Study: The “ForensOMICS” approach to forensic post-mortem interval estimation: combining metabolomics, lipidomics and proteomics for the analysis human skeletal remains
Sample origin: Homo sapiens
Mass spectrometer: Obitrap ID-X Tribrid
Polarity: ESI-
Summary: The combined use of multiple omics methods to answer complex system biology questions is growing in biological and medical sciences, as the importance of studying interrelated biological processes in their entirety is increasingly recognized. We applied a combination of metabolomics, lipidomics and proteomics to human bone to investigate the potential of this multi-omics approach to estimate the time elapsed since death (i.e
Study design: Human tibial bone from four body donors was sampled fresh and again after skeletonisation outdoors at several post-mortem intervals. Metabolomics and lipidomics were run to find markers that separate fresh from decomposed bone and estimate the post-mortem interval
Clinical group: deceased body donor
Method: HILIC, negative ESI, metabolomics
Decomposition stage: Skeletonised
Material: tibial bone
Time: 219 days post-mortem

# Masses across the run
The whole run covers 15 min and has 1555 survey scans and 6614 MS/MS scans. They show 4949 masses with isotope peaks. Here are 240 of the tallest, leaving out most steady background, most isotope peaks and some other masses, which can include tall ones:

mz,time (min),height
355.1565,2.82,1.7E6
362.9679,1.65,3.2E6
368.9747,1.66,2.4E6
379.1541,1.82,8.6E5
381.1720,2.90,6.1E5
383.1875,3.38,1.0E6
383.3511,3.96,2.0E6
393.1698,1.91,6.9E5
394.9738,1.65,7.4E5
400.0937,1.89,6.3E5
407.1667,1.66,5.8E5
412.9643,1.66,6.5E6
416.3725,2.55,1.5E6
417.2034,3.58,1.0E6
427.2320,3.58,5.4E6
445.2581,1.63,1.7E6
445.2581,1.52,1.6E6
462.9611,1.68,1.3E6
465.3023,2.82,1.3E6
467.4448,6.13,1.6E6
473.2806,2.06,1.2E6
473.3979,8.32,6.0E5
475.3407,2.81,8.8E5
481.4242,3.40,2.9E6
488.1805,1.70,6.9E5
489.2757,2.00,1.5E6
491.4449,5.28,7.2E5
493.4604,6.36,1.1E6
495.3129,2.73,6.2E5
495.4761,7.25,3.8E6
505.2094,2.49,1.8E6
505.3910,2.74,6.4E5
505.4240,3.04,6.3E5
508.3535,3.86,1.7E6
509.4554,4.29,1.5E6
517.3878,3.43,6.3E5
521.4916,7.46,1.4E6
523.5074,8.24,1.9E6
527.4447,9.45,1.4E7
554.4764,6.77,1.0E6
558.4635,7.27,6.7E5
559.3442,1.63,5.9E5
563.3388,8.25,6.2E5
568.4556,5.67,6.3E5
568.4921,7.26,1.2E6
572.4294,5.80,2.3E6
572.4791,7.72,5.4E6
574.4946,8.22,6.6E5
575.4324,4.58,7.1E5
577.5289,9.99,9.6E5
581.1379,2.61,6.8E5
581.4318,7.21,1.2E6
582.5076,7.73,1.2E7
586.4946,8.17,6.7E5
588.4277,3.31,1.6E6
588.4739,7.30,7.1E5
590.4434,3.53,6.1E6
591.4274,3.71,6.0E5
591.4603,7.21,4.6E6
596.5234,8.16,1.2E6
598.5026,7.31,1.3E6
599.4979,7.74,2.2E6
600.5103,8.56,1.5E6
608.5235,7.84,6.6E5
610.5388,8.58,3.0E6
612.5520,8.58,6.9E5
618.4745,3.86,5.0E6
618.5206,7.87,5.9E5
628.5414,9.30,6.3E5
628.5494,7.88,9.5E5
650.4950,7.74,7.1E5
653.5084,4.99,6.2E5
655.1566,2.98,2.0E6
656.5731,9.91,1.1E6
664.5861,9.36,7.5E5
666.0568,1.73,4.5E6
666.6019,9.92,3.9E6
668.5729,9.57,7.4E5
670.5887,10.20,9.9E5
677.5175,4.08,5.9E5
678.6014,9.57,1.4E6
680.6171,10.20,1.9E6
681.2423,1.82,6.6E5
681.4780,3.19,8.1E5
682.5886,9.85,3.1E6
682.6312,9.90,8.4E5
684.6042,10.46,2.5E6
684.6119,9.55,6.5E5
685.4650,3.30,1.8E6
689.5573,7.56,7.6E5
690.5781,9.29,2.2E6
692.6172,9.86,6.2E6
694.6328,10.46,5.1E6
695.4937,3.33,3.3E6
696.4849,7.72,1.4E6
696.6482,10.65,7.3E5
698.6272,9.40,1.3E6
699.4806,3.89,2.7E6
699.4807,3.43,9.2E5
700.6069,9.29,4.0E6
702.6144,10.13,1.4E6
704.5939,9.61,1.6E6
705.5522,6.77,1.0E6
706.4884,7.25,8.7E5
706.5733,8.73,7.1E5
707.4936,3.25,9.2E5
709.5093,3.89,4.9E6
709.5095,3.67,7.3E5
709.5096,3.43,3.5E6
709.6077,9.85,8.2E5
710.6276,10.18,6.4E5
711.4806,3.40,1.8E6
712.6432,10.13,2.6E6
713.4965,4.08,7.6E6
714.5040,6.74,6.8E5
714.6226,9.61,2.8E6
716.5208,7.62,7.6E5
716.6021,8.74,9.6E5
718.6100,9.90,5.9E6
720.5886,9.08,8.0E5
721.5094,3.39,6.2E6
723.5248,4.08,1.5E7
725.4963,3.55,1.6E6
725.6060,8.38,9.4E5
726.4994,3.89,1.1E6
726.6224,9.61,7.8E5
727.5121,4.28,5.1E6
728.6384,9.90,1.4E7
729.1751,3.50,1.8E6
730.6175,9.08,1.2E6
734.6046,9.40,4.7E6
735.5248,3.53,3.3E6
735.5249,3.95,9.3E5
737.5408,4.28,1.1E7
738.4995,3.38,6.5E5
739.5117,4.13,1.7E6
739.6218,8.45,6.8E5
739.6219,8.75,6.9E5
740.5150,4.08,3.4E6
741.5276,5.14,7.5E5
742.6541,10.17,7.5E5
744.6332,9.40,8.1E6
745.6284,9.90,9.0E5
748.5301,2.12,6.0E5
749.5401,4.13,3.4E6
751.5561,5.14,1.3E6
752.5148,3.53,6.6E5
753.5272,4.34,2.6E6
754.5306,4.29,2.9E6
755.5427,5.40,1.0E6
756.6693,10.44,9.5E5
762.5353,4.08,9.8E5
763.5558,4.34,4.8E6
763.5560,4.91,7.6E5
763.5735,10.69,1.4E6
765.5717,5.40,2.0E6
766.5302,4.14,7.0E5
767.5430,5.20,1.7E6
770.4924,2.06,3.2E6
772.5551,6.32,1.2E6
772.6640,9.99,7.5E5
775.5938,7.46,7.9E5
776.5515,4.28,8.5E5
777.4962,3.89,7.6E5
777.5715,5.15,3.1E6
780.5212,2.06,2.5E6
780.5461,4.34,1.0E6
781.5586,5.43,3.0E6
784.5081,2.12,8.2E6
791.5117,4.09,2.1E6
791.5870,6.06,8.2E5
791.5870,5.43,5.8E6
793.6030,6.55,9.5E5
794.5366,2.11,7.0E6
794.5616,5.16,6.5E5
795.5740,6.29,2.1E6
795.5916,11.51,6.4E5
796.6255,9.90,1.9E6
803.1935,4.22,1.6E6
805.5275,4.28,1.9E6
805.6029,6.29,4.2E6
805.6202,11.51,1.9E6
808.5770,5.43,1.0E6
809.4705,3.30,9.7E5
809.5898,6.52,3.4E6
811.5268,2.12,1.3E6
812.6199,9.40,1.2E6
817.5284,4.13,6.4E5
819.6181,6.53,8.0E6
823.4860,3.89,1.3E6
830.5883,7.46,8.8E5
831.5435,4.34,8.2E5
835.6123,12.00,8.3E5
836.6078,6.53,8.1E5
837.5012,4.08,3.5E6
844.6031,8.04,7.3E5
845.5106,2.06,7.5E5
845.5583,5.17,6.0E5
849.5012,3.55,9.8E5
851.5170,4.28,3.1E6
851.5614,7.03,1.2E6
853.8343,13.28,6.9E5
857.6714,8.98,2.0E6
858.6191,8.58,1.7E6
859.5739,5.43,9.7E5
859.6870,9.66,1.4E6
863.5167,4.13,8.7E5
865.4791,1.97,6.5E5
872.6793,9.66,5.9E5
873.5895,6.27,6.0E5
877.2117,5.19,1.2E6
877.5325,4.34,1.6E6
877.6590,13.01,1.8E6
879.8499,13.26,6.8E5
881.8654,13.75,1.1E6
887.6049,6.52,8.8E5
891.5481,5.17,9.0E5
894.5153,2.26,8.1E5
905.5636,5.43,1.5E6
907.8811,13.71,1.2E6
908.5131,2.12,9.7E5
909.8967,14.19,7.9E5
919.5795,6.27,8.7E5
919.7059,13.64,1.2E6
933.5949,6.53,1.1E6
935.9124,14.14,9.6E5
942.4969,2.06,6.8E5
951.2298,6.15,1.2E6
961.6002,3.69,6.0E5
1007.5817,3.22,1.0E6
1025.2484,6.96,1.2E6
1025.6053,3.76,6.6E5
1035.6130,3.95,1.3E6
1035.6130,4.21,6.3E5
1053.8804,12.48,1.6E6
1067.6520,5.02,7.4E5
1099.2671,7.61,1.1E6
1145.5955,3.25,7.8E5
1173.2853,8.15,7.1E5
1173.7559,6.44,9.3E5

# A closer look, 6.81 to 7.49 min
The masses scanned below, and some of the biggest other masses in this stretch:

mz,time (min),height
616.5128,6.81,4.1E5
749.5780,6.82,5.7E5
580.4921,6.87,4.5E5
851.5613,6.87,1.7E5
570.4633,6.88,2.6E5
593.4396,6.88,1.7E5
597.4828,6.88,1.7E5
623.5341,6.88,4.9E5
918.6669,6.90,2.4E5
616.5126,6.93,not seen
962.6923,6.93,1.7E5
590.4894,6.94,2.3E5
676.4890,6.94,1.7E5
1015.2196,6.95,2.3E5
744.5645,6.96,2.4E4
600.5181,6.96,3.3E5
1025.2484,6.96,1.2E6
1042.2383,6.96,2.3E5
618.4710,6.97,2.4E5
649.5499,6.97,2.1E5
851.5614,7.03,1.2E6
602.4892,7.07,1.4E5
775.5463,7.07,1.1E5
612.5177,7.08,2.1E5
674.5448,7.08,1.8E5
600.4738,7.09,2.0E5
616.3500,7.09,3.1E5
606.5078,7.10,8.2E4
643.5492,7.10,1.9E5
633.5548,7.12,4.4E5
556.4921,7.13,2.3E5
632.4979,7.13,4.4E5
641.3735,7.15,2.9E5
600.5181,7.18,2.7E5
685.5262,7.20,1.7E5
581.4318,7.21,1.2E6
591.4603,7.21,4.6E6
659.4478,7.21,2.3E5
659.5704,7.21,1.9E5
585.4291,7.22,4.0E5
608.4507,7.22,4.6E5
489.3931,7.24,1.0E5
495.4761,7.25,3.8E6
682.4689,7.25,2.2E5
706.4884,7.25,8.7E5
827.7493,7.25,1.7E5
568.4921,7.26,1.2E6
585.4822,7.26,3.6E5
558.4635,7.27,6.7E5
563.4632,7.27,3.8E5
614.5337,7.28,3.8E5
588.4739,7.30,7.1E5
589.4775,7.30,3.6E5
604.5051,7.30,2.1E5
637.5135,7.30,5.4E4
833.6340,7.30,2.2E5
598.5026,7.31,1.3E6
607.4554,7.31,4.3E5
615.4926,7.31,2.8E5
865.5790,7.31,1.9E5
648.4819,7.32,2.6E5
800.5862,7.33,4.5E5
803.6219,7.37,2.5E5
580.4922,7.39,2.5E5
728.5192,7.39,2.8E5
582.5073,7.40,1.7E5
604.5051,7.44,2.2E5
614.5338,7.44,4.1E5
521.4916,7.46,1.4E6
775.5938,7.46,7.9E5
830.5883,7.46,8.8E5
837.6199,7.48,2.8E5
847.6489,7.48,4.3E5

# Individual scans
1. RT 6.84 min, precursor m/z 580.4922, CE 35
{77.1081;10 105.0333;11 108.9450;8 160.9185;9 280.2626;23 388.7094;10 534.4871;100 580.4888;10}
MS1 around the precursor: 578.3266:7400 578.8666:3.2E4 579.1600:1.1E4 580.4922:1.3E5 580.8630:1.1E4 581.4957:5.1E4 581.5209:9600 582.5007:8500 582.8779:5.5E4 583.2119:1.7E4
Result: Best ion formula, uncertain: C35H66NO5-. (p = 0.82).
Fragment ions:
  105.0333 C7H5O-
  280.2626 C18H34NO-
  534.4871 C34H64NO3- loss of CH2O2
  580.4888 precursor

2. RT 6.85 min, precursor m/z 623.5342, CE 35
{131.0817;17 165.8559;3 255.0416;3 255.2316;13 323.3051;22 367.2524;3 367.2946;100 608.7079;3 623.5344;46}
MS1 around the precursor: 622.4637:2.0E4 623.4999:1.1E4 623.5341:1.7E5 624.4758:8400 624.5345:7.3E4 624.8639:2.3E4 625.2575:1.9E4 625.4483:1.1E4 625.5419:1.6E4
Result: C37H71N2O5-; most likely C37H72N2O5 as [M-H]-. No structure assigned. (p = 0.99). Likely class: Carboxylic acids and derivatives.
Structure candidates for C37H72N2O5 [M-H]-, most likely first:
  CCCCCCCCCCCCCCCC(=O)OC(CCCCCCCC)CCCCCCC(=O)NC(CCCN)C(=O)O, p=0.29
  CCCCCCCCCCCCCCCC(=O)OC(CCCCCCCCCCCCC)CC(=O)NC(CCCN)C(=O)O, p=0.22
  something else, p=0.49
Fragment ions:
  131.0817 C5H11N2O2-
  255.2316 C16H31O2-
  323.3051 C20H39N2O-
  367.2946 C21H39N2O3-
  623.5344 precursor

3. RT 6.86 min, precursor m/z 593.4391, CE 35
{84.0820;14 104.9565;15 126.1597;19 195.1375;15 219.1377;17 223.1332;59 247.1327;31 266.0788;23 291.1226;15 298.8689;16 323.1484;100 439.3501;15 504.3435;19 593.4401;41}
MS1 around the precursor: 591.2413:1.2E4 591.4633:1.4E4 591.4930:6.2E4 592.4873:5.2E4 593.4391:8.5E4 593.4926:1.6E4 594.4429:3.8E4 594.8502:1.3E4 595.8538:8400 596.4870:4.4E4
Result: C35H61O7-; most likely C35H62O7 as [M-H]-. No structure assigned. (p = 0.72).
Fragment ions:
  195.1375 C12H19O2-
  219.1377 C14H19O2-
  223.1332 C13H19O3-
  247.1327 C15H19O3-
  291.1226 C16H19O5-
  323.1484 C17H23O6-
  593.4401 precursor

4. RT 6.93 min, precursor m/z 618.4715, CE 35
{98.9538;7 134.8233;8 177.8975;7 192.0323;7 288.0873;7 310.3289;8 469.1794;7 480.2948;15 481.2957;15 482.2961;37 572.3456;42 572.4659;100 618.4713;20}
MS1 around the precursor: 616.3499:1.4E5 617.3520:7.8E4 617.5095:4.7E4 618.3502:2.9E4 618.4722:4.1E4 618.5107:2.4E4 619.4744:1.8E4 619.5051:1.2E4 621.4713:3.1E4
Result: Ion formula C37H64NO6-; adduct and structure open. The spectrum may be mixed.

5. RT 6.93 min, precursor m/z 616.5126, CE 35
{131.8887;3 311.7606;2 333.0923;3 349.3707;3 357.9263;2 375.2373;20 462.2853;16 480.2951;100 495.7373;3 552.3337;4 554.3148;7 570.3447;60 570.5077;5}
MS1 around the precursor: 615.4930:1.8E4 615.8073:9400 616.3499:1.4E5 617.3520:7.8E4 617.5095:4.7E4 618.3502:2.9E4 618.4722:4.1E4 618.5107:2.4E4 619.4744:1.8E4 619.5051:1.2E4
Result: Ion formula C35H70NO7-; adduct and structure open. This scan alone may not settle the call. Much of the strong signal is not assigned to this ion.

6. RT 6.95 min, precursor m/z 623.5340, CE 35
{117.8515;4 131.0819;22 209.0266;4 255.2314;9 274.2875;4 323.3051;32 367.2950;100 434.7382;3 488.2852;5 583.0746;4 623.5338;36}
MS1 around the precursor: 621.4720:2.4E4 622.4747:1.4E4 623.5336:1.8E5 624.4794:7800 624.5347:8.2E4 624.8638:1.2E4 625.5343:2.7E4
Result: C37H71N2O5-; most likely C37H72N2O5 as [M-H]-. No structure assigned. (p = 0.98). Likely class: Carboxylic acids and derivatives.
Structure candidates for C37H72N2O5 [M-H]-, most likely first:
  CCCCCCCCCCCCCCCC(=O)OC(CCCCCCCC)CCCCCCC(=O)NC(CCCN)C(=O)O, p=0.29
  CCCCCCCCCCCCCCCC(=O)OC(CCCCCCCCCCCCC)CC(=O)NC(CCCN)C(=O)O, p=0.22
  something else, p=0.49
Fragment ions:
  131.0819 C5H11N2O2-
  255.2314 C16H31O2-
  323.3051 C20H39N2O-
  367.2950 C21H39N2O3-
  623.5338 precursor

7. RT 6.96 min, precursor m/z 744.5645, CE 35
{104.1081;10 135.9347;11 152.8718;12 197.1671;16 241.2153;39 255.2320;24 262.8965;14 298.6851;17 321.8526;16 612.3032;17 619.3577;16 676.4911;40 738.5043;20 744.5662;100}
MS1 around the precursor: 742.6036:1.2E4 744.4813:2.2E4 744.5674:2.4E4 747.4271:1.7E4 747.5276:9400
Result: Ion formula C41H78NO10-; adduct and structure open. This scan alone may not settle the call.

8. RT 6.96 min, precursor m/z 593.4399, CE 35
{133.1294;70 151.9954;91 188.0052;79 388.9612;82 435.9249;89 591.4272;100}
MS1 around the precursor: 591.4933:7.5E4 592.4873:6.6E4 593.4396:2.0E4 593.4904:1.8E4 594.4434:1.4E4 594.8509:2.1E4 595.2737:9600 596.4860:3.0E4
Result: Best ion formula, uncertain: C35H61O7-. This scan alone may not settle the call. Much of the strong signal is not assigned to this ion.

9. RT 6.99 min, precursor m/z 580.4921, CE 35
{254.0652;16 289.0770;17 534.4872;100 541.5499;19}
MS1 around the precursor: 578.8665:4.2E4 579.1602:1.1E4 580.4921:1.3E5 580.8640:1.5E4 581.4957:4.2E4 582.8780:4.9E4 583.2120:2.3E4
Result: Best ion formula, uncertain: C35H66NO5-. (p = 0.79).
Fragment ions:
  534.4872 C34H64NO3- loss of CH2O2

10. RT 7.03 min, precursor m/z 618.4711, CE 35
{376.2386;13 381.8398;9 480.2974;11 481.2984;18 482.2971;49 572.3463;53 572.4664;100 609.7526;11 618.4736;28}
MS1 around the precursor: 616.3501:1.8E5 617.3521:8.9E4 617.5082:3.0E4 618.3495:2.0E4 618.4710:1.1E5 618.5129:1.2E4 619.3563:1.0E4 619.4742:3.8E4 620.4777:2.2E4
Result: Ion formula C37H64NO6-; adduct and structure open. Much of the strong signal is not assigned to this ion.

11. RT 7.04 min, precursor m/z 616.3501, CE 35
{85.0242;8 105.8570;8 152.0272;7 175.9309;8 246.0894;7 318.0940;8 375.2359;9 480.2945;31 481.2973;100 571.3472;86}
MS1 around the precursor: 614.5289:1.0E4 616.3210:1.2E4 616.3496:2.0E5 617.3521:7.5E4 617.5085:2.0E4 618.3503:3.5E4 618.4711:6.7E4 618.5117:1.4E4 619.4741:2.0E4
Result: Ranked ion formulas (unconfirmed): C34H50NO9-, score 0.29.

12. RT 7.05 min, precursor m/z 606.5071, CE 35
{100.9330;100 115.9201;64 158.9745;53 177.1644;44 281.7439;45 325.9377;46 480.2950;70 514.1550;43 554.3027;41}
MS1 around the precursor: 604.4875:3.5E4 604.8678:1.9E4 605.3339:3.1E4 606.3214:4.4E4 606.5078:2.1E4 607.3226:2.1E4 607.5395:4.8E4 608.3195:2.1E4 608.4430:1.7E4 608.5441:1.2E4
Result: Ion formula C37H68NO5-; adduct and structure open. This scan alone may not settle the call. Much of the strong signal is not assigned to this ion. The spectrum may be mixed.

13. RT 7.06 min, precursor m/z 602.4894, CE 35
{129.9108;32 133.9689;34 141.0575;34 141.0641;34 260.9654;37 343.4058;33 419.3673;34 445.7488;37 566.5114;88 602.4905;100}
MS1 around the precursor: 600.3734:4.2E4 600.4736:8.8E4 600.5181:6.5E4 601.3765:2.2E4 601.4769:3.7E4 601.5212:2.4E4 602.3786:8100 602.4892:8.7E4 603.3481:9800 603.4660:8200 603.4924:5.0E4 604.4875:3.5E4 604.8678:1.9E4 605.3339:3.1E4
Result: Ion formula C34H69NO5P-; adduct and structure open. This ion alone may not settle the call.

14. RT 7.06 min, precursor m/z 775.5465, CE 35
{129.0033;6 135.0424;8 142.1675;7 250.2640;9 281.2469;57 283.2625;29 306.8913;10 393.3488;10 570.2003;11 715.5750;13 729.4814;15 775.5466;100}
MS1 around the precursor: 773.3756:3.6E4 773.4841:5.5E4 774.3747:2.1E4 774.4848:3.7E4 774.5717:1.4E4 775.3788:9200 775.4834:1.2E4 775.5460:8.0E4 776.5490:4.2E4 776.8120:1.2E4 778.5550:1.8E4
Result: C42H80O10P-; most likely C42H81O10P as [M-H]-. No structure assigned. (p = 0.75).
Fragment ions:
  281.2469 C18H33O2-
  283.2625 C18H35O2-
  775.5466 precursor

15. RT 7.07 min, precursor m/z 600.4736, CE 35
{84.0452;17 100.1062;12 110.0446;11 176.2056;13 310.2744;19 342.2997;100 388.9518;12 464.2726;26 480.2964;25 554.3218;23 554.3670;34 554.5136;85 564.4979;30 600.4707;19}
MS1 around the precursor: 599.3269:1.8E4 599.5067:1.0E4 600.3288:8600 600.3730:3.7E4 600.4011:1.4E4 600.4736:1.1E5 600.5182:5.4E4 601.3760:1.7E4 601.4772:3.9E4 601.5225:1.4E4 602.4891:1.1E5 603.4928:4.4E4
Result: Losses from the precursor: HCl to 564.4979.

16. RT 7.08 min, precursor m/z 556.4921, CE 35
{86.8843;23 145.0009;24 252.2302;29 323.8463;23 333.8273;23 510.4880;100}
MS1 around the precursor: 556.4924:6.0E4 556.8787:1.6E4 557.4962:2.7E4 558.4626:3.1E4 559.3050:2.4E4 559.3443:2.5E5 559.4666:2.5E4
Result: Best ion formula, uncertain: C33H66NO5-. (p = 0.57).
Fragment ions:
  252.2302 C16H30NO-
  510.4880 C32H64NO3- loss of CH2O2

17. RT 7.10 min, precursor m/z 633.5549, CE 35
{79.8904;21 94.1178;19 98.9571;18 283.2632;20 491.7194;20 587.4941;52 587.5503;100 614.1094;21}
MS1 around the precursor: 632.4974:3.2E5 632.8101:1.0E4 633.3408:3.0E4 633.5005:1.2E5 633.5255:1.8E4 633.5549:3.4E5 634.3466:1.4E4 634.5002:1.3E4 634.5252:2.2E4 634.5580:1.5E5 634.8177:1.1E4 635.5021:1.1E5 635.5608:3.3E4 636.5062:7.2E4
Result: Best ion formula, uncertain: C39H73N2O4-. (p = 0.69).
Fragment ions:
  283.2632 C18H35O2-
  587.5503 C38H71N2O2- loss of CH2O2

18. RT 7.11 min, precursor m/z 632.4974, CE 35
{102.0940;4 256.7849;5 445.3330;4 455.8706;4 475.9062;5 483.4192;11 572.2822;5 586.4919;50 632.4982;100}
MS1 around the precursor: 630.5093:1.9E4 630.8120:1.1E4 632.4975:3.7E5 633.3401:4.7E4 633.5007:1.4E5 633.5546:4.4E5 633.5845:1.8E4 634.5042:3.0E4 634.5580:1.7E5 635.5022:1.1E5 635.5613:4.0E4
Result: Losses from the precursor: CH2O2 to 586.4919. Ranked ion formulas (unconfirmed): C35H71NO6P-, score 0.25; C37H66N3O5-, score 0.20.

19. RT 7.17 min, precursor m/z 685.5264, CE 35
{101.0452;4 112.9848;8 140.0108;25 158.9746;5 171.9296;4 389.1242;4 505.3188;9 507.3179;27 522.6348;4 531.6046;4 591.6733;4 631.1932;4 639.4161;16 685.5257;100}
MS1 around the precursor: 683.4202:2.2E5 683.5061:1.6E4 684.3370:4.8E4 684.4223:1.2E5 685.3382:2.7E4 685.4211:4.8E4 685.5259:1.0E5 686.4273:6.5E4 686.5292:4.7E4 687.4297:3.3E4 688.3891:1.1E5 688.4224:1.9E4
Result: Ion formula C38H74N2O6P-; adduct and structure open.

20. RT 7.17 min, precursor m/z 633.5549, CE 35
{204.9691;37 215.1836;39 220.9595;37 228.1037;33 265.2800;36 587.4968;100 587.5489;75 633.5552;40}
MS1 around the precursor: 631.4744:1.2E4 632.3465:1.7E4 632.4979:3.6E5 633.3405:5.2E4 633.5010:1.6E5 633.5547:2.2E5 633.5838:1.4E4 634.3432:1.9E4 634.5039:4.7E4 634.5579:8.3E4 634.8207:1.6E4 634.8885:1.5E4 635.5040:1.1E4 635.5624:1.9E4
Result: Best ion formula, uncertain: C39H73N2O4-. (p = 0.57) The spectrum may be mixed.
Fragment ions:
  228.1037 C14H14NO2-
  587.4968 C38H67O4- loss of CH6N2
  587.5489 C38H71N2O2- loss of CH2O2
  633.5552 precursor

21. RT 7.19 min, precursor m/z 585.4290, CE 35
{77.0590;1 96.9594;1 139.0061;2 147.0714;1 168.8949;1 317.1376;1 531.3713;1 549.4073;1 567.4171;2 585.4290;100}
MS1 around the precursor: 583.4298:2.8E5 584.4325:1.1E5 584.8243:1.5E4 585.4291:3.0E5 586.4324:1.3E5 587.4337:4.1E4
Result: Losses from the precursor: H2O to 567.4171, 2 H2O to 549.4073.

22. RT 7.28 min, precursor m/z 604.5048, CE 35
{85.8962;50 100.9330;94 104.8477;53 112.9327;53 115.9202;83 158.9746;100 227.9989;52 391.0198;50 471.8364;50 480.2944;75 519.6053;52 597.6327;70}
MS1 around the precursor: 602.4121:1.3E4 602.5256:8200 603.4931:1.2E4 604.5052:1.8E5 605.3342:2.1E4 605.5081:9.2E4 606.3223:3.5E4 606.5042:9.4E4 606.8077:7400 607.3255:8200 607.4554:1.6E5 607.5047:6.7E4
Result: Likely inorganic or metal-containing ion. (p = 0.65)

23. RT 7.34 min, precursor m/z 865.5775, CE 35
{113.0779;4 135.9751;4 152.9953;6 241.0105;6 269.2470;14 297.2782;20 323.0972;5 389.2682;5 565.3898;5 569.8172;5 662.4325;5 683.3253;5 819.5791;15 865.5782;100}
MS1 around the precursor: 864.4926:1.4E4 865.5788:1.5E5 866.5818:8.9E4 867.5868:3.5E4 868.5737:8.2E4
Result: Level 3: PI 17:0_19:0 | C45H87O13P | [M-H]-. Branching and the place of the chain on the backbone are not determined.
Fragment ions:
  152.9953 C3H6O5P-
  241.0105 C6H10O8P-
  269.2470 C17H33O2-
  297.2782 C19H37O2-
  389.2682 C24H37O4-
  865.5782 precursor

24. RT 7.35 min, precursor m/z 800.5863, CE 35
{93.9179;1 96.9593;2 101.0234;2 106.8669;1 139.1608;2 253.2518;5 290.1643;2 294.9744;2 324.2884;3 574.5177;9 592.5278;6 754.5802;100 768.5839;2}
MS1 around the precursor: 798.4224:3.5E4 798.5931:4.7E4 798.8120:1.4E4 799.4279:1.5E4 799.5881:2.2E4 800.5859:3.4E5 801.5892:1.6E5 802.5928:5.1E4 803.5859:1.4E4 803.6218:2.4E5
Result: Ion formula C44H82NO11-; adduct and structure open. (p = 0.98). Likely class: Sphingolipids.
Fragment ions:
  253.2518 C17H33O-
  574.5177 C37H68NO3-
  592.5278 C37H70NO4-
  754.5802 C43H80NO9- loss of CH2O2

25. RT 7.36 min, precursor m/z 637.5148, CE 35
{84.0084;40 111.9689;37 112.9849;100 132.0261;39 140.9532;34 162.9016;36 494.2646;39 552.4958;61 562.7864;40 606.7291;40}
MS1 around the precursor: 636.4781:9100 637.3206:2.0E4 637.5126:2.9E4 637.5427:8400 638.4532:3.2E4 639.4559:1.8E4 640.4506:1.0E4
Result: Likely inorganic or metal-containing ion. (p = 0.65)

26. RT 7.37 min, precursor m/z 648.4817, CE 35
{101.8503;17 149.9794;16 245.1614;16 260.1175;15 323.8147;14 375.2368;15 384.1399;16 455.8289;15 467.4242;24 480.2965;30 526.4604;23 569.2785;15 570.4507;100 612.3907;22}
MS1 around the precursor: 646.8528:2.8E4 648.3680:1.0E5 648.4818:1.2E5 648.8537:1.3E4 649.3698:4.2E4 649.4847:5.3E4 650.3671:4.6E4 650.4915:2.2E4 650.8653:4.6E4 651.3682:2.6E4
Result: Best ion formula, uncertain: C36H67NNaO7-. This ion alone may not settle the call. (p = 0.56).
Fragment ions:
  149.9794 C4HNNaO4-
  480.2965 C24H43NNaO7-

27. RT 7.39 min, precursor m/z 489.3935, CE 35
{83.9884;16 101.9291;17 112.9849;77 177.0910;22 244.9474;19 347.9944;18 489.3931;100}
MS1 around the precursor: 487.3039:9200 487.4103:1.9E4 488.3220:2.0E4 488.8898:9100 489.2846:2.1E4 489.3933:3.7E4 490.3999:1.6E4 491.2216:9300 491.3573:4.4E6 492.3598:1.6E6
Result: Ion formula C31H53O4-; adduct and structure open. This scan alone may not settle the call. Much of the strong signal is not assigned to this ion.

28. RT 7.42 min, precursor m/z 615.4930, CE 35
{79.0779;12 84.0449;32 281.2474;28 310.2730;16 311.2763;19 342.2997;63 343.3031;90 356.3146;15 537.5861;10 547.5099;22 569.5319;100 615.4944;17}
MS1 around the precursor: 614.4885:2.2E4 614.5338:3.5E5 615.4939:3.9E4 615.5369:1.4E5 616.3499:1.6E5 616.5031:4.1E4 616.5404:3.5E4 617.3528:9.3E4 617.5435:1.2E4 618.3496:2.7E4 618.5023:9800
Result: Best ion formula, uncertain: C37H68NaO5-. This ion alone may not settle the call. Much of the strong signal is not assigned to this ion. The spectrum may be mixed.

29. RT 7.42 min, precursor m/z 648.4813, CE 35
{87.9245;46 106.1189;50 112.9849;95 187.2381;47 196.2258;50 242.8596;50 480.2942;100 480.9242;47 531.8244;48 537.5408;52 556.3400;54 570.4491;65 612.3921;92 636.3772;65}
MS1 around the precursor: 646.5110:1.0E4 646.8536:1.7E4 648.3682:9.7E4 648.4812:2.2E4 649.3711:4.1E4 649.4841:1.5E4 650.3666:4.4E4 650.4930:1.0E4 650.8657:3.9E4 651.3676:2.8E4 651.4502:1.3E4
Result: Best ion formula, uncertain: C36H67NNaO7-. This ion alone may not settle the call. Much of the strong signal is not assigned to this ion. The spectrum may be mixed.

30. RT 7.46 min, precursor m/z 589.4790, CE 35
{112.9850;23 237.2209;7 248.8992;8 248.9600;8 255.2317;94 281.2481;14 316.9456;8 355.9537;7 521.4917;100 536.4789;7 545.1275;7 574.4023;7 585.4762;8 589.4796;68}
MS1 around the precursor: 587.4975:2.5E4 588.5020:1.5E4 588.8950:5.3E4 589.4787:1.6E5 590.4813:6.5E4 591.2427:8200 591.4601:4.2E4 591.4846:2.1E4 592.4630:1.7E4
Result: Best ion formula, uncertain: C35H66NaO5-. This ion alone may not settle the call. (p = 0.72).
Fragment ions:
  112.9850 C2H2NaO4-
  255.2317 C16H31O2-
  281.2481 C18H33O2-
  589.4796 precursor

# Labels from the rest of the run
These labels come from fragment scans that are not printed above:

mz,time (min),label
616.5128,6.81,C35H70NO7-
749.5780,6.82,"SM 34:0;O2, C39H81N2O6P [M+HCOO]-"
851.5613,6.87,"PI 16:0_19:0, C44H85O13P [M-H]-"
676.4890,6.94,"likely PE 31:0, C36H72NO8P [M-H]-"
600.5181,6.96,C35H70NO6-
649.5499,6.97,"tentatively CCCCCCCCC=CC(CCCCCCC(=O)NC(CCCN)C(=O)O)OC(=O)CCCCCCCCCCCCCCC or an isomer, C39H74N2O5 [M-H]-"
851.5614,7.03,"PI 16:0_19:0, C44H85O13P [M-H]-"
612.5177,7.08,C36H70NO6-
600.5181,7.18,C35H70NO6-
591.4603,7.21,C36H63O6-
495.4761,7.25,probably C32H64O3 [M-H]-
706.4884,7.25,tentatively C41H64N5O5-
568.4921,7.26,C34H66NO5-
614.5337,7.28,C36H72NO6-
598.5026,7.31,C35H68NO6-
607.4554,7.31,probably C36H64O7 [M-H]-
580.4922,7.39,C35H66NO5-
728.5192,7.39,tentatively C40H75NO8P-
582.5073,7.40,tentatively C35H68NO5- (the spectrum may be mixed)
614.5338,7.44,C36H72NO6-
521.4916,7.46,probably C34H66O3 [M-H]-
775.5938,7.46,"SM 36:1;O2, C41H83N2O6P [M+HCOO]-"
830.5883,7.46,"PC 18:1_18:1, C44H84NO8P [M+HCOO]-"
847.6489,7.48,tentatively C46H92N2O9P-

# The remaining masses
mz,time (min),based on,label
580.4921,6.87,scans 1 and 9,"tentatively C35H66NO5-, which with 570.4633 and 597.4828 fits [M+HCOO]- of C34H65NO3"
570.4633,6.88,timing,probably [M+Cl]- of the molecule that gives 580.4921 (tentatively C34H65NO3)
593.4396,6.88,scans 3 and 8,probably C35H62O7 [M-H]-
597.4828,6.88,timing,probably [M+NO3]- of the molecule that gives 580.4921 (tentatively C34H65NO3)
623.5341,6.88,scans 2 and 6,probably C37H72N2O5 [M-H]-
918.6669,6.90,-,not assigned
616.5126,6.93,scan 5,"probably C35H70NO7- (the spectrum may be mixed) (not in the survey scan, so doubtful)"
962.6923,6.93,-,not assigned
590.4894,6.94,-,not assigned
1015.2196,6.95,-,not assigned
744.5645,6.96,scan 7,probably C41H78NO10-
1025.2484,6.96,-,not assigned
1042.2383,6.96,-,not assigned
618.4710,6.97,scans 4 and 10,probably C37H64NO6- (the spectrum may be mixed)
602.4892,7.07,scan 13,probably C34H69NO5P-
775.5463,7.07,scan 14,probably C42H81O10P [M-H]-
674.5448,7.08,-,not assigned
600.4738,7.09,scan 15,not assigned
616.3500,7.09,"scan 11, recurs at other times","not assigned (perhaps background, or a peak's tail)"
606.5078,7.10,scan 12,probably C37H68NO5- (the spectrum may be mixed)
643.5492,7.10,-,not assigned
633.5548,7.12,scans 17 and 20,tentatively C39H73N2O4-
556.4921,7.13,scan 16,tentatively C33H66NO5-
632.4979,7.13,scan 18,not assigned
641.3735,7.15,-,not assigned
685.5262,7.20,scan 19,probably C38H74N2O6P-
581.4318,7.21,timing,probably [M+Cl]- of the molecule that gives 591.4603 (C35H62O4)
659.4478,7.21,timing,probably [M+HCOO+HCOONa]- of the molecule that gives 591.4603 (C35H62O4)
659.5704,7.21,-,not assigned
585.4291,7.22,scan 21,not assigned
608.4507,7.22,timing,probably [M+NO3]- of the molecule that gives 591.4603 (C35H62O4)
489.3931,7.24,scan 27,probably C31H53O4- (the spectrum may be mixed)
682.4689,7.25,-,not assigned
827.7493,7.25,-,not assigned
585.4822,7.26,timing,probably [M+NO3]- of the molecule that gives 568.4921 (C33H65NO3)
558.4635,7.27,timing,probably [M+Cl]- of the molecule that gives 568.4921 (C33H65NO3)
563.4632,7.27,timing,probably [M-H+HCOONa]- of the molecule that gives 495.4761 (C32H64O3)
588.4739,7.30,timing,probably [M+Cl]- of the molecule that gives 598.5026 (C34H67NO4)
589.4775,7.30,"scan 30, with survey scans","probably an isotope peak of 588.4739, and not the ion that its scan alone suggests"
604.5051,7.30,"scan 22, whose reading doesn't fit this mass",not assigned
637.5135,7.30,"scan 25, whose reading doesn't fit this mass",not assigned
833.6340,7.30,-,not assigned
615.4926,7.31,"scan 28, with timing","tentatively C37H68NaO5- (the spectrum may be mixed), though it may just be [M+NO3]- of the molecule that gives 598.5026 (C34H67NO4)"
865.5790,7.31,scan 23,"PI 17:0_19:0, C45H87O13P [M-H]-"
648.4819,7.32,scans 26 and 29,tentatively C36H67NNaO7-
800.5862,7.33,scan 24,C44H82NO11-
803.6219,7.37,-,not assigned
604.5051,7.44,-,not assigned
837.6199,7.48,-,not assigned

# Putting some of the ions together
- At 6.87 min, 3 masses probably come from one molecule, C34H65NO3: 580.4921 [M+HCOO]-, 570.4633 [M+Cl]- and 597.4828 [M+NO3]-.
- At 7.21 min, 4 masses probably come from one molecule, C35H62O4: 591.4603 [M+HCOO]-, 581.4318 [M+Cl]-, 608.4507 [M+NO3]- and 659.4478 [M+HCOO+HCOONa]-.
- At 7.25 min, 2 masses probably come from one molecule, C32H64O3: 495.4761 [M-H]- and 563.4632 [M-H+HCOONa]-.
- At 7.26 min, 3 masses probably come from one molecule, C33H65NO3: 568.4921 [M+HCOO]-, 558.4635 [M+Cl]- and 585.4822 [M+NO3]-.
- At 7.31 min, 2 masses probably come from one molecule, C34H67NO4: 598.5026 [M+HCOO]- and 588.4739 [M+Cl]-.